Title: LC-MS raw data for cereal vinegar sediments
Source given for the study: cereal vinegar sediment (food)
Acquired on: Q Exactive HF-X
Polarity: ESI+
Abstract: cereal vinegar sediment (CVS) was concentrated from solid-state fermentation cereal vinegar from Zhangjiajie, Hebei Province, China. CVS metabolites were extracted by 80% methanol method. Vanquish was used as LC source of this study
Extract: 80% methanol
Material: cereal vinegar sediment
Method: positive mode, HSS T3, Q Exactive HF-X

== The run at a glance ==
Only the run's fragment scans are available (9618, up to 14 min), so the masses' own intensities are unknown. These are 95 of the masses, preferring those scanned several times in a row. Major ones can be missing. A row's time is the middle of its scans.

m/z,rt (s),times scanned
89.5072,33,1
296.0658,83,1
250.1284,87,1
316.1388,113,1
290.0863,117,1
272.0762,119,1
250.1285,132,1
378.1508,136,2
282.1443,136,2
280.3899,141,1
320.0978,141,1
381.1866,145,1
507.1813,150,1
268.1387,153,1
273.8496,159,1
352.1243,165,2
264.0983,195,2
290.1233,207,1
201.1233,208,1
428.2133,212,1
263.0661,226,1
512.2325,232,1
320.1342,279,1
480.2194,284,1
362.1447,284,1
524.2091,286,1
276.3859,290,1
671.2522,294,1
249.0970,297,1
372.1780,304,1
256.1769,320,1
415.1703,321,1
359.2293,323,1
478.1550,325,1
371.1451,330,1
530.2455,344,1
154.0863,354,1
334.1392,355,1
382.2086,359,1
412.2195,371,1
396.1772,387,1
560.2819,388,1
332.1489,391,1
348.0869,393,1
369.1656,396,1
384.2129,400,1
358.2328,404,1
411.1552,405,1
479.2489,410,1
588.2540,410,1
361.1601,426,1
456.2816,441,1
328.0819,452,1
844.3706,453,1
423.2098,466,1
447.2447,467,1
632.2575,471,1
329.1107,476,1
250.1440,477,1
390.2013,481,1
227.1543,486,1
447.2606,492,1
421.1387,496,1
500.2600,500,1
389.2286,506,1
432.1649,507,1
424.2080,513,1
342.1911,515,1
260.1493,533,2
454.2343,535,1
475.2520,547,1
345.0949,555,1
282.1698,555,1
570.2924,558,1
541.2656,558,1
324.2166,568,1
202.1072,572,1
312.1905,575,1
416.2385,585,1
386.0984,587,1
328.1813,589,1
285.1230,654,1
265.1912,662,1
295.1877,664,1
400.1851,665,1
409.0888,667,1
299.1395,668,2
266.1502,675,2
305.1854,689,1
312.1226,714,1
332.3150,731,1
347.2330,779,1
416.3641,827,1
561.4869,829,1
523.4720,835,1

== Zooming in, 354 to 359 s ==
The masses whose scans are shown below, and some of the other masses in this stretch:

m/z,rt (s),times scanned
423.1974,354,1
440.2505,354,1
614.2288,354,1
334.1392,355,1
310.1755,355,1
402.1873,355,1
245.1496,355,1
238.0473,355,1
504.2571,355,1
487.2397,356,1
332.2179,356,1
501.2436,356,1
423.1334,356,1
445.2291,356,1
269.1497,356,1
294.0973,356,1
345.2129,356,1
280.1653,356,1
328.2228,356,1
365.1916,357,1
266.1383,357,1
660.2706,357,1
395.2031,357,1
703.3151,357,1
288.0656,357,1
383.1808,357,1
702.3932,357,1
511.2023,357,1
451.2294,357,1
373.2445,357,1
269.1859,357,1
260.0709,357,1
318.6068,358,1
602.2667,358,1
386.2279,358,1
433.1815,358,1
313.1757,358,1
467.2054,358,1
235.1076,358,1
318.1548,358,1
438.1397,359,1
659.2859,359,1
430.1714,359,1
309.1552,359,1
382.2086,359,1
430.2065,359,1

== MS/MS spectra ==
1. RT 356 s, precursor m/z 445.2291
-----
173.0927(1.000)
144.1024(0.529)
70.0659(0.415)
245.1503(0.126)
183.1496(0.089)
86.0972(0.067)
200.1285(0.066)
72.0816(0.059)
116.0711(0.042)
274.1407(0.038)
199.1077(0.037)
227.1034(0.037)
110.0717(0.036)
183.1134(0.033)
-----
C19H33N4O8+; most likely C19H32N4O8 as [M+H]+. No structure assigned. (p = 0.90). Class: Polypeptides. This scan alone may not settle the call.
Peak formulas, by exact mass: 245.1503 = C11H21N2O4+; 200.1285 = C10H18NO3+; 183.1496 = C10H19N2O+; 173.0927 = C7H13N2O3+; 144.1024 = C7H14NO2+; 116.0711 = C5H10NO2+; 86.0972 = C5H12N+; 72.0816 = C4H10N+; 70.0659 = C4H8N+

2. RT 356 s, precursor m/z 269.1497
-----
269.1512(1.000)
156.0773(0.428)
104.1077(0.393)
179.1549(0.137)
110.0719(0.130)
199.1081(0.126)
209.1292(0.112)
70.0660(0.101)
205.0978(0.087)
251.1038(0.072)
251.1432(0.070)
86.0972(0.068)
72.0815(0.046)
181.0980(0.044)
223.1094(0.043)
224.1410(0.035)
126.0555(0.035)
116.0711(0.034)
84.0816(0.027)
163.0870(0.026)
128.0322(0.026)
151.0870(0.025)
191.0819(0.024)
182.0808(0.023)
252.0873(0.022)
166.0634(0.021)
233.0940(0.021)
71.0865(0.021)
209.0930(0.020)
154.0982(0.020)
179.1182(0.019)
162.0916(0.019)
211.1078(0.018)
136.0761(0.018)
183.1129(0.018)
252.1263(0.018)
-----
The ion is C13H21N2O4+. This scan alone may not settle the call. (p = 0.94).
Peak formulas, by exact mass: 269.1512 = C13H21N2O4+ precursor; 223.1094 = C11H15N2O3+ loss of C2H6O; 211.1078 = C10H15N2O3+ loss of C3H6O; 209.1292 = C11H17N2O2+ loss of C2H4O2; 209.0930 = C10H13N2O3+ loss of C3H8O; 205.0978 = C11H13N2O2+; 199.1081 = C9H15N2O3+ loss of C4H6O; 191.0819 = C10H11N2O2+; 183.1129 = C9H15N2O2+ loss of C4H6O2; 181.0980 = C9H13N2O2+ loss of C4H8O2; 179.1549 = C11H19N2+ loss of C2H2O4; 179.1182 = C10H15N2O+ loss of C3H6O3; 163.0870 = C9H11N2O+ loss of C4H10O3; 162.0916 = C10H12NO+ loss of C3H9NO3; 151.0870 = C8H11N2O+ loss of C5H10O3; 136.0761 = C8H10NO+ loss of C5H11NO3; 126.0555 = C6H8NO2+ loss of C7H13NO2; 116.0711 = C5H10NO2+ loss of C8H11NO2; 104.1077 = C5H14NO+ loss of C8H7NO3; 86.0972 = C5H12N+ loss of C8H9NO4; 84.0816 = C5H10N+ loss of C8H11NO4; 72.0815 = C4H10N+ loss of C9H11NO4; 71.0865 = C5H11+ loss of C8H10N2O4; 70.0660 = C4H8N+ loss of C9H13NO4

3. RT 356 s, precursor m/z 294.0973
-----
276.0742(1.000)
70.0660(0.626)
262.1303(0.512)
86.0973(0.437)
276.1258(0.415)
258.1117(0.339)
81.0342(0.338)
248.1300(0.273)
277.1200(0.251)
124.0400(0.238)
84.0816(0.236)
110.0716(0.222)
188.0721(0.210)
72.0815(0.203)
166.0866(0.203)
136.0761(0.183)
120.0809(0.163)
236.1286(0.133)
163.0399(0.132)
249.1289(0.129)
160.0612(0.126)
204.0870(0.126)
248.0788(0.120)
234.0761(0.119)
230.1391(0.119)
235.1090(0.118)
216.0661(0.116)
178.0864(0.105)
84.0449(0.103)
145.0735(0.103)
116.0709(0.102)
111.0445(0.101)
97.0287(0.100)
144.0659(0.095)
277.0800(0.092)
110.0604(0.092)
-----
The ion is C14H16NO6+. This scan alone may not settle the call.

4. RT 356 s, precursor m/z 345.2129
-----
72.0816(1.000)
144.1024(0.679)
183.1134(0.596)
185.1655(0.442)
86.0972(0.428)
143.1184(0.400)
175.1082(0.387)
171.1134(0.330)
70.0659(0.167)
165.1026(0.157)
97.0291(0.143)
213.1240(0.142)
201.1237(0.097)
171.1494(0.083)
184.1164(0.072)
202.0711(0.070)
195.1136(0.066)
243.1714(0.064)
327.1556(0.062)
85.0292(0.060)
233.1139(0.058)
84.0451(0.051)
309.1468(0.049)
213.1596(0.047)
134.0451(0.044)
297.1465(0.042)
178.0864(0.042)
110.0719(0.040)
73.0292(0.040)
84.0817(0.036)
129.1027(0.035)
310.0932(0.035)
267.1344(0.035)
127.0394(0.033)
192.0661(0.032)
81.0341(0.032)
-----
C15H29N4O5+; most likely C15H28N4O5 as [M+H]+. No structure assigned. (p = 0.99). Class: Polypeptides.
Peak formulas, by exact mass: 243.1714 = C12H23N2O3+ loss of C3H6N2O2; 233.1139 = C9H17N2O5+ loss of C6H12N2; 213.1240 = C10H17N2O3+ loss of C5H12N2O2; 202.0711 = C8H12NO5+ loss of C7H17N3; 201.1237 = C9H17N2O3+ loss of C6H12N2O2; 195.1136 = C10H15N2O2+ loss of C5H14N2O3; 185.1655 = C10H21N2O+ loss of C5H8N2O4; 183.1134 = C9H15N2O2+ loss of C6H14N2O3; 178.0864 = C10H12NO2+; 175.1082 = C7H15N2O3+ loss of C8H14N2O2; 171.1494 = C9H19N2O+ loss of C6H10N2O4; 171.1134 = C8H15N2O2+ loss of C7H14N2O3; 165.1026 = C9H13N2O+ loss of C6H16N2O4; 144.1024 = C7H14NO2+; 143.1184 = C7H15N2O+; 134.0451 = C4H8NO4+; 110.0719 = C5H8N3+; 97.0291 = C5H5O2+; 86.0972 = C5H12N+; 85.0292 = C4H5O2+; 84.0451 = C4H6NO+; 72.0816 = C4H10N+; 70.0659 = C4H8N+

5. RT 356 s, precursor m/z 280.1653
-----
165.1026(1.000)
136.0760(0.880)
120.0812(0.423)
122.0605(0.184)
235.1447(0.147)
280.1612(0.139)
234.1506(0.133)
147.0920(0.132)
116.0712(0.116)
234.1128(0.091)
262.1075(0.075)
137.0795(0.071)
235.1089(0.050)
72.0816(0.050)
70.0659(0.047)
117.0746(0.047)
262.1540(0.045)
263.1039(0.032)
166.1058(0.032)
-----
C14H22N3O3+; most likely C14H21N3O3 as [M+H]+. No structure assigned. (p = 0.76).
Peak formulas, by exact mass: 235.1447 = C13H19N2O2+ loss of CH3NO; 235.1089 = C12H15N2O3+ loss of C2H7N; 234.1128 = C13H16NO3+ loss of CH6N2; 165.1026 = C9H13N2O+ loss of C5H9NO2; 147.0920 = C9H11N2+ loss of C5H11NO3; 136.0760 = C8H10NO+ loss of C6H12N2O2; 122.0605 = C7H8NO+ loss of C7H14N2O2; 120.0812 = C8H10N+ loss of C6H12N2O3; 116.0712 = C5H10NO2+ loss of C9H12N2O; 72.0816 = C4H10N+; 70.0659 = C4H8N+

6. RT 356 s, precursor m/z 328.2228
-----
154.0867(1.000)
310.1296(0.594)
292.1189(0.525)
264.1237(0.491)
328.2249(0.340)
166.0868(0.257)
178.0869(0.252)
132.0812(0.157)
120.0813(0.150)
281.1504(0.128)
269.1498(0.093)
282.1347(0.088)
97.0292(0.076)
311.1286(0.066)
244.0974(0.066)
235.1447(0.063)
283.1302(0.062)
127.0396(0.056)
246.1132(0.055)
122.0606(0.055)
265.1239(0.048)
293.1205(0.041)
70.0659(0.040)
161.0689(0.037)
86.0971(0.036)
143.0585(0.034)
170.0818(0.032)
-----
Tentative composition C16H30N3O4+. The call may need more than this one scan. (p = 0.62).
Peak formulas, by exact mass: 328.2249 = C16H30N3O4+ precursor; 269.1498 = C13H21N2O4+ loss of C3H9N; 235.1447 = C13H19N2O2+; 178.0869 = C10H12NO2+; 166.0868 = C9H12NO2+ loss of C7H18N2O2; 154.0867 = C8H12NO2+ loss of C8H18N2O2; 132.0812 = C9H10N+; 127.0396 = C6H7O3+; 122.0606 = C7H8NO+; 120.0813 = C8H10N+; 97.0292 = C5H5O2+; 70.0659 = C4H8N+

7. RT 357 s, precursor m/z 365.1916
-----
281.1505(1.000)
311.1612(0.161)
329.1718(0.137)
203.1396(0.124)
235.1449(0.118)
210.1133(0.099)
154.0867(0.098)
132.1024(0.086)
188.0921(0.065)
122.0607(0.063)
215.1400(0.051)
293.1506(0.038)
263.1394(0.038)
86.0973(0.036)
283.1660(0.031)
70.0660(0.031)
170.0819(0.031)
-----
C15H29N2O8+; most likely C15H28N2O8 as [M+H]+. No structure assigned. (p = 0.83).
Peak formulas, by exact mass: 329.1718 = C15H25N2O6+ loss of 2 H2O; 311.1612 = C15H23N2O5+ loss of 3 H2O; 281.1505 = C14H21N2O4+; 235.1449 = C13H19N2O2+; 215.1400 = C10H19N2O3+ loss of C5H10O5; 203.1396 = C9H19N2O3+ loss of C6H10O5; 188.0921 = C8H14NO4+ loss of C7H15NO4; 154.0867 = C8H12NO2+; 132.1024 = C6H14NO2+; 122.0607 = C7H8NO+

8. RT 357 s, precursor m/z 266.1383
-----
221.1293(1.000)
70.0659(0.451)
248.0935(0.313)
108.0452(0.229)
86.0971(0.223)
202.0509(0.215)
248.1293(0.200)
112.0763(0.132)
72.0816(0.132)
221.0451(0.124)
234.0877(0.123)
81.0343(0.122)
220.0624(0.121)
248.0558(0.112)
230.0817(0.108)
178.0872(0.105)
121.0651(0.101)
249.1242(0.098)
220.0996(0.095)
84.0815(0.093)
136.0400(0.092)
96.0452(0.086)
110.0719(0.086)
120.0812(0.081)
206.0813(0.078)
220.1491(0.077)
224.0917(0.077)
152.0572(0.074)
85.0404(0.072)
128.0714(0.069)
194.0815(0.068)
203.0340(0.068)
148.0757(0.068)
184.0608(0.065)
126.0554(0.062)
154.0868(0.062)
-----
Neutral losses: H2O to 248.1293. Low-mass fragments fit 154.0868 C8H12NO2+, 128.0714 C6H10NO2+, 126.0554 C6H8NO2+, 121.0651 C8H9O+, 120.0812 C8H10N+, 112.0763 C6H10NO+, 110.0719 C5H8N3+, 108.0452 C6H6NO+, 96.0452 C5H6NO+, 86.0971 C5H12N+, 85.0404 C3H5N2O+, 84.0815 C5H10N+, 81.0343 C5H5O+, 72.0816 C4H10N+, 70.0659 C4H8N+. No confident formula. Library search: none.

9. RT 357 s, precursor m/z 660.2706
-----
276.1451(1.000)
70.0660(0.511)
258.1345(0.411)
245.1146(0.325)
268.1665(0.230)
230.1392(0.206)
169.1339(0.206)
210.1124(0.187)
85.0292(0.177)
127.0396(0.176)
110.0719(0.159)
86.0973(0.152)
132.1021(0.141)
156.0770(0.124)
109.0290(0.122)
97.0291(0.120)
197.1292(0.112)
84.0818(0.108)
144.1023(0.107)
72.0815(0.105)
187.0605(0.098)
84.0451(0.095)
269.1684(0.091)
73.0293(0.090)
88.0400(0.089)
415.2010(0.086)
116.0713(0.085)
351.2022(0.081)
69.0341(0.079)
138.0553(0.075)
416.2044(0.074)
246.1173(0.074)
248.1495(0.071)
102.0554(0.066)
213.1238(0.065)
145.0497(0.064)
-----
C26H46NO18+; most likely C26H45NO18 as [M+H]+. No structure assigned. (p = 0.97).
Peak formulas, by exact mass: 351.2022 = C16H31O8+; 276.1451 = C12H22NO6+; 258.1345 = C12H20NO5+; 248.1495 = C11H22NO5+; 230.1392 = C11H20NO4+; 187.0605 = C8H11O5+; 145.0497 = C6H9O4+; 144.1023 = C7H14NO2+; 138.0553 = C7H8NO2+; 132.1021 = C6H14NO2+; 127.0396 = C6H7O3+; 116.0713 = C5H10NO2+; 109.0290 = C6H5O2+; 102.0554 = C4H8NO2+; 97.0291 = C5H5O2+; 88.0400 = C3H6NO2+; 86.0973 = C5H12N+; 85.0292 = C4H5O2+; 84.0818 = C5H10N+; 84.0451 = C4H6NO+; 73.0293 = C3H5O2+; 72.0815 = C4H10N+; 70.0660 = C4H8N+; 69.0341 = C4H5O+

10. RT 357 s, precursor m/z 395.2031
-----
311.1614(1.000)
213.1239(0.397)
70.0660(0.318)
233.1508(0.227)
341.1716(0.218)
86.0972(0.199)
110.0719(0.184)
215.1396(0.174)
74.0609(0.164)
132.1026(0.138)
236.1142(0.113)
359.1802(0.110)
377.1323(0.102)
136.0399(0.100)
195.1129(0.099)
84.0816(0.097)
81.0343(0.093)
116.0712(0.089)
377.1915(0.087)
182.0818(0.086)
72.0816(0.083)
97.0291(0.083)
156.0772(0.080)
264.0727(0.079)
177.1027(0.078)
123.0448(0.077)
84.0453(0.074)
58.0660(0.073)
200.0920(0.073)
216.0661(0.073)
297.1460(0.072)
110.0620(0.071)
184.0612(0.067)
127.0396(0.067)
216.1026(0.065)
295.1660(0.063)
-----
Neutral losses: C6H10O5 to 233.1508. Low-mass fragments fit 156.0772 C6H10N3O2+, 132.1026 C6H14NO2+, 127.0396 C6H7O3+, 123.0448 C7H7O2+, 116.0712 C5H10NO2+, 110.0719 C5H8N3+, 97.0291 C5H5O2+, 86.0972 C5H12N+, 84.0816 C5H10N+, 84.0453 C4H6NO+, 81.0343 C5H5O+, 74.0609 C3H8NO+, 72.0816 C4H10N+, 70.0660 C4H8N+, 58.0660 C3H8N+. Ranked ion formulas (unconfirmed): C16H31N2O9+ 0.28. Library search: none.

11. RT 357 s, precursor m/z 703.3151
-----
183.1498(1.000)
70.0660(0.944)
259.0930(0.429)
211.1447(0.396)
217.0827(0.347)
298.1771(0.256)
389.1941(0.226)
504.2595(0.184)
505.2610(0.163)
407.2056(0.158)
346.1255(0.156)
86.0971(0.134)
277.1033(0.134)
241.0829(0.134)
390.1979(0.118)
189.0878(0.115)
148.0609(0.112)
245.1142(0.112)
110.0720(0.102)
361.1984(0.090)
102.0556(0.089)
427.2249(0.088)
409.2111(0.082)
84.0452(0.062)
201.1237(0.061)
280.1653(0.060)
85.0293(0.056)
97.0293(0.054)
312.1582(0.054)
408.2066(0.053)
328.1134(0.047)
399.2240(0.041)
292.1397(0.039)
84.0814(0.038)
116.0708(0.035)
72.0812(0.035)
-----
Low-mass fragments fit 110.0720 C5H8N3+, 102.0556 C4H8NO2+, 97.0293 C5H5O2+, 86.0971 C5H12N+, 85.0293 C4H5O2+, 84.0452 C4H6NO+, 70.0660 C4H8N+. No confident formula. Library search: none.

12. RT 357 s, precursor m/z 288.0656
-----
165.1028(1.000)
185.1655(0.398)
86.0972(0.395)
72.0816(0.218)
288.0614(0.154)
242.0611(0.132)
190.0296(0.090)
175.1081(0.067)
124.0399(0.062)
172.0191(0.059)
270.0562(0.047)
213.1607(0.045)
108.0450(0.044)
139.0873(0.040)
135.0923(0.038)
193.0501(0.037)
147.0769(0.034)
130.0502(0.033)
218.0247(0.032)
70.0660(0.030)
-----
Neutral losses: CH2O2 to 242.0611. Low-mass fragments fit 165.1028 C9H13N2O+, 124.0399 C6H6NO2+, 86.0972 C5H12N+, 72.0816 C4H10N+. No confident formula. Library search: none.

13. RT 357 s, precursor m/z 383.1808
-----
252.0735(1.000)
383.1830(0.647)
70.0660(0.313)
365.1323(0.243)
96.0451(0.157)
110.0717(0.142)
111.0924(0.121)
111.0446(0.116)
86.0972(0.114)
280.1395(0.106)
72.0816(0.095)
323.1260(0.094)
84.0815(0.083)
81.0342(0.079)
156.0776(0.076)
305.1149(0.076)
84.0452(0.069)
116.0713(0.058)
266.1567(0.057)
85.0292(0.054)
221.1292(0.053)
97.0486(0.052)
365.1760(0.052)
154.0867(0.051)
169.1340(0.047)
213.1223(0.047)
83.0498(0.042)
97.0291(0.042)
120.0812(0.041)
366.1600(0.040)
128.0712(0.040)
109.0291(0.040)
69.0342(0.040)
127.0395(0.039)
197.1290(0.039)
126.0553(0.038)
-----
Low-mass fragments fit 156.0776 C6H10N3O2+, 154.0867 C8H12NO2+, 116.0713 C5H10NO2+, 111.0924 C6H11N2+, 111.0446 C6H7O2+, 110.0717 C5H8N3+, 96.0451 C5H6NO+, 86.0972 C5H12N+, 85.0292 C4H5O2+, 84.0815 C5H10N+, 84.0452 C4H6NO+, 81.0342 C5H5O+, 72.0816 C4H10N+, 70.0660 C4H8N+. No confident formula. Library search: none.

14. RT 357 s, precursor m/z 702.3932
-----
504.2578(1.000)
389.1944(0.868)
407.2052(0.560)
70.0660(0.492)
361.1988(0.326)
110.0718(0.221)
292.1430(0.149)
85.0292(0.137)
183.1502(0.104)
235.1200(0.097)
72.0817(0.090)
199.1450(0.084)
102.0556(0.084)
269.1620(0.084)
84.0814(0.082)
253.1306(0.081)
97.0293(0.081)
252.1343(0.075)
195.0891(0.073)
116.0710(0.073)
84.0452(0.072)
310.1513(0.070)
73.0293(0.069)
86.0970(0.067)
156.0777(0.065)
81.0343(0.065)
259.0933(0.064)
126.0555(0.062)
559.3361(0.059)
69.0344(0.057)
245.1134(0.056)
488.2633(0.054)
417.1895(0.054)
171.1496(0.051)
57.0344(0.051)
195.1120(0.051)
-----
Low-mass fragments fit 156.0777 C6H10N3O2+, 126.0555 C6H8NO2+, 116.0710 C5H10NO2+, 110.0718 C5H8N3+, 102.0556 C4H8NO2+, 97.0293 C5H5O2+, 86.0970 C5H12N+, 85.0292 C4H5O2+, 84.0814 C5H10N+, 84.0452 C4H6NO+, 81.0343 C5H5O+, 73.0293 C3H5O2+, 72.0817 C4H10N+, 70.0660 C4H8N+, 69.0344 C4H5O+, 57.0344 C3H5O+. No confident formula. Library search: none.

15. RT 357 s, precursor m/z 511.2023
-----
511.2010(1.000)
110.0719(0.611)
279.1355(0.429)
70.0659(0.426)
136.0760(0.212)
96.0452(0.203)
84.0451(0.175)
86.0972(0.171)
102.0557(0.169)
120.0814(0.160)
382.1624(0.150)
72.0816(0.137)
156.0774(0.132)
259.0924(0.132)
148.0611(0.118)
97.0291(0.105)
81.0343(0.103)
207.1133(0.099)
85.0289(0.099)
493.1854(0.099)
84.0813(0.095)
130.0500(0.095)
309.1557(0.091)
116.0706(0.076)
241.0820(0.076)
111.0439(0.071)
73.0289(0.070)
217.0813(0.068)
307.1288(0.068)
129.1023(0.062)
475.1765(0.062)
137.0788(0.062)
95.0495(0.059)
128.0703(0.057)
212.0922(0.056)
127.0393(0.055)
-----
Neutral losses: C5H7NO3 to 382.1624. Low-mass fragments fit 156.0774 C6H10N3O2+, 148.0611 C5H10NO4+, 136.0760 C8H10NO+, 130.0500 C5H8NO3+, 127.0393 C6H7O3+, 120.0814 C8H10N+, 116.0706 C5H10NO2+, 110.0719 C5H8N3+, 102.0557 C4H8NO2+, 97.0291 C5H5O2+, 96.0452 C5H6NO+, 95.0495 C6H7O+, 86.0972 C5H12N+, 85.0289 C4H5O2+, 84.0813 C5H10N+, 84.0451 C4H6NO+, 81.0343 C5H5O+, 73.0289 C3H5O2+, 72.0816 C4H10N+, 70.0659 C4H8N+. No confident formula. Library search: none.

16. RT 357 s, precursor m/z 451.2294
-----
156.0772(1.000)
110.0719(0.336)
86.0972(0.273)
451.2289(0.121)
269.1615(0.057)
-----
Tentative composition C20H31N6O6+. (p = 0.83). Class: Polypeptides.
Peak formulas, by exact mass: 451.2289 = C20H31N6O6+ precursor; 269.1615 = C12H21N4O3+ loss of C8H10N2O3; 156.0772 = C6H10N3O2+; 110.0719 = C5H8N3+; 86.0972 = C5H12N+

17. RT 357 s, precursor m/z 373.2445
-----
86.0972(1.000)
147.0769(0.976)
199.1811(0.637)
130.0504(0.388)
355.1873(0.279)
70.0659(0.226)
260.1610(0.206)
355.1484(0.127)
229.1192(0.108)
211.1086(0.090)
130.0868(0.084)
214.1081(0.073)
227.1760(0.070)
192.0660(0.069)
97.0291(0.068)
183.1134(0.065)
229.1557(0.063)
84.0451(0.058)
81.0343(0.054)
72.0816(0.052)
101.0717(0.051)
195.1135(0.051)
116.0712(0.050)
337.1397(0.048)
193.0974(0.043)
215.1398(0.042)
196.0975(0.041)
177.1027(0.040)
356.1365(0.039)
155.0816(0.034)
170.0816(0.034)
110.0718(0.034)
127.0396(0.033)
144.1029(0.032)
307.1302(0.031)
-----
C17H33N4O5+; most likely C17H32N4O5 as [M+H]+. No structure assigned. (p = 1.00).
Peak formulas, by exact mass: 260.1610 = C11H22N3O4+ loss of C6H11NO; 229.1557 = C11H21N2O3+ loss of C6H12N2O2; 229.1192 = C10H17N2O4+ loss of C7H16N2O; 227.1760 = C12H23N2O2+ loss of C5H10N2O3; 215.1398 = C10H19N2O3+ loss of C7H14N2O2; 214.1081 = C10H16NO4+ loss of C7H17N3O; 211.1086 = C10H15N2O3+ loss of C7H18N2O2; 199.1811 = C11H23N2O+ loss of C6H10N2O4; 196.0975 = C10H14NO3+ loss of C7H19N3O2; 195.1135 = C10H15N2O2+ loss of C7H18N2O3; 193.0974 = C10H13N2O2+; 192.0660 = C10H10NO3+; 183.1134 = C9H15N2O2+ loss of C8H18N2O3; 147.0769 = C5H11N2O3+; 130.0868 = C6H12NO2+; 130.0504 = C5H8NO3+; 116.0712 = C5H10NO2+; 101.0717 = C4H9N2O+; 97.0291 = C5H5O2+; 86.0972 = C5H12N+; 84.0451 = C4H6NO+; 81.0343 = C5H5O+; 72.0816 = C4H10N+; 70.0659 = C4H8N+

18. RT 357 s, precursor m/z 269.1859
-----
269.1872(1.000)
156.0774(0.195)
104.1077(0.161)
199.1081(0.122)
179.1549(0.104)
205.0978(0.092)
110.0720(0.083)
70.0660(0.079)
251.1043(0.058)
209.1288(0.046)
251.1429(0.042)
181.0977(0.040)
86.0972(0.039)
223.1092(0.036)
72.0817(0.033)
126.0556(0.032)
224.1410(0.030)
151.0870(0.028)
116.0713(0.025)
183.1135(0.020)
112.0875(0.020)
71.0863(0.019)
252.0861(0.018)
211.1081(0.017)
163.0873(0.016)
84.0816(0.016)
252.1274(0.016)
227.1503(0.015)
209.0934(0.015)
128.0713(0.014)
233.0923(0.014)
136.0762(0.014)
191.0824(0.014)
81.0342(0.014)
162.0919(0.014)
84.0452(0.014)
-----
Low-mass fragments fit 151.0870 C8H11N2O+, 136.0762 C8H10NO+, 128.0713 C6H10NO2+, 126.0556 C6H8NO2+, 116.0713 C5H10NO2+, 104.1077 C5H14NO+, 86.0972 C5H12N+, 84.0816 C5H10N+, 84.0452 C4H6NO+, 81.0342 C5H5O+, 72.0817 C4H10N+, 71.0863 C5H11+, 70.0660 C4H8N+. No confident formula. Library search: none.

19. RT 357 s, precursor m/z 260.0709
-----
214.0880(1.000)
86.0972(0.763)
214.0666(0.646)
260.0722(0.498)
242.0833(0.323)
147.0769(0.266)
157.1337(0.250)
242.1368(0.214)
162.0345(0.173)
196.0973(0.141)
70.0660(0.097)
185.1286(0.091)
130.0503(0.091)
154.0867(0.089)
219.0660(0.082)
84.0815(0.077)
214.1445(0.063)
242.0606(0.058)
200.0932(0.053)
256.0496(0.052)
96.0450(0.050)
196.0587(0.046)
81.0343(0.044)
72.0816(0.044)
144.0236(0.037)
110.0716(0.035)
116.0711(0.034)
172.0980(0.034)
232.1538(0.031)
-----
C9H14N3O4S+; most likely C9H13N3O4S as [M+H]+. No structure assigned.

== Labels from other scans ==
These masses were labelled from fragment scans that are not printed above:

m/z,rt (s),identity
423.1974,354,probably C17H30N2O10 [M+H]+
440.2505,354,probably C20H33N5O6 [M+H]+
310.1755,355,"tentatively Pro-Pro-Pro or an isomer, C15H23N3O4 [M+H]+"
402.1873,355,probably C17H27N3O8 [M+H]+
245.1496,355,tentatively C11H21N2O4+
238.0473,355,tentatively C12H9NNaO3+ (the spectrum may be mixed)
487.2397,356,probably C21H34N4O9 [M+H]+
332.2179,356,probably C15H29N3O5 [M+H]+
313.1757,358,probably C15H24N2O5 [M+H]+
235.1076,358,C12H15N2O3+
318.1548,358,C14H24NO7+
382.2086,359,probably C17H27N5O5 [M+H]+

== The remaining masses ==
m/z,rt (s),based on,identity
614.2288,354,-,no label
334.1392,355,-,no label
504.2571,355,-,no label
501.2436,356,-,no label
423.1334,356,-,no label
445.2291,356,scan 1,probably C19H32N4O8 [M+H]+
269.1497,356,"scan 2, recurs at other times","probably C13H21N2O4+ (perhaps background, or a peak's tail)"
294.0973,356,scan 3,probably C14H16NO6+
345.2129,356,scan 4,probably C15H28N4O5 [M+H]+
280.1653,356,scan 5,probably C14H21N3O3 [M+H]+
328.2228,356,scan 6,tentatively C16H30N3O4+
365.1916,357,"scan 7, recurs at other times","probably C15H28N2O8 [M+H]+ (perhaps background, or a peak's tail)"
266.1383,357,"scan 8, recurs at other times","no label (perhaps background, or a peak's tail)"
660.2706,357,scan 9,probably C26H45NO18 [M+H]+
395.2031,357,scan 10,no label
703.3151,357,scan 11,no label
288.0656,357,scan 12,no label
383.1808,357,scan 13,no label
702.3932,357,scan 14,no label
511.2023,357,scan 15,no label
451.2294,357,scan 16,tentatively C20H31N6O6+
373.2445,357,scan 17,probably C17H32N4O5 [M+H]+
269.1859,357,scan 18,no label
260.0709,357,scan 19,probably C9H13N3O4S [M+H]+
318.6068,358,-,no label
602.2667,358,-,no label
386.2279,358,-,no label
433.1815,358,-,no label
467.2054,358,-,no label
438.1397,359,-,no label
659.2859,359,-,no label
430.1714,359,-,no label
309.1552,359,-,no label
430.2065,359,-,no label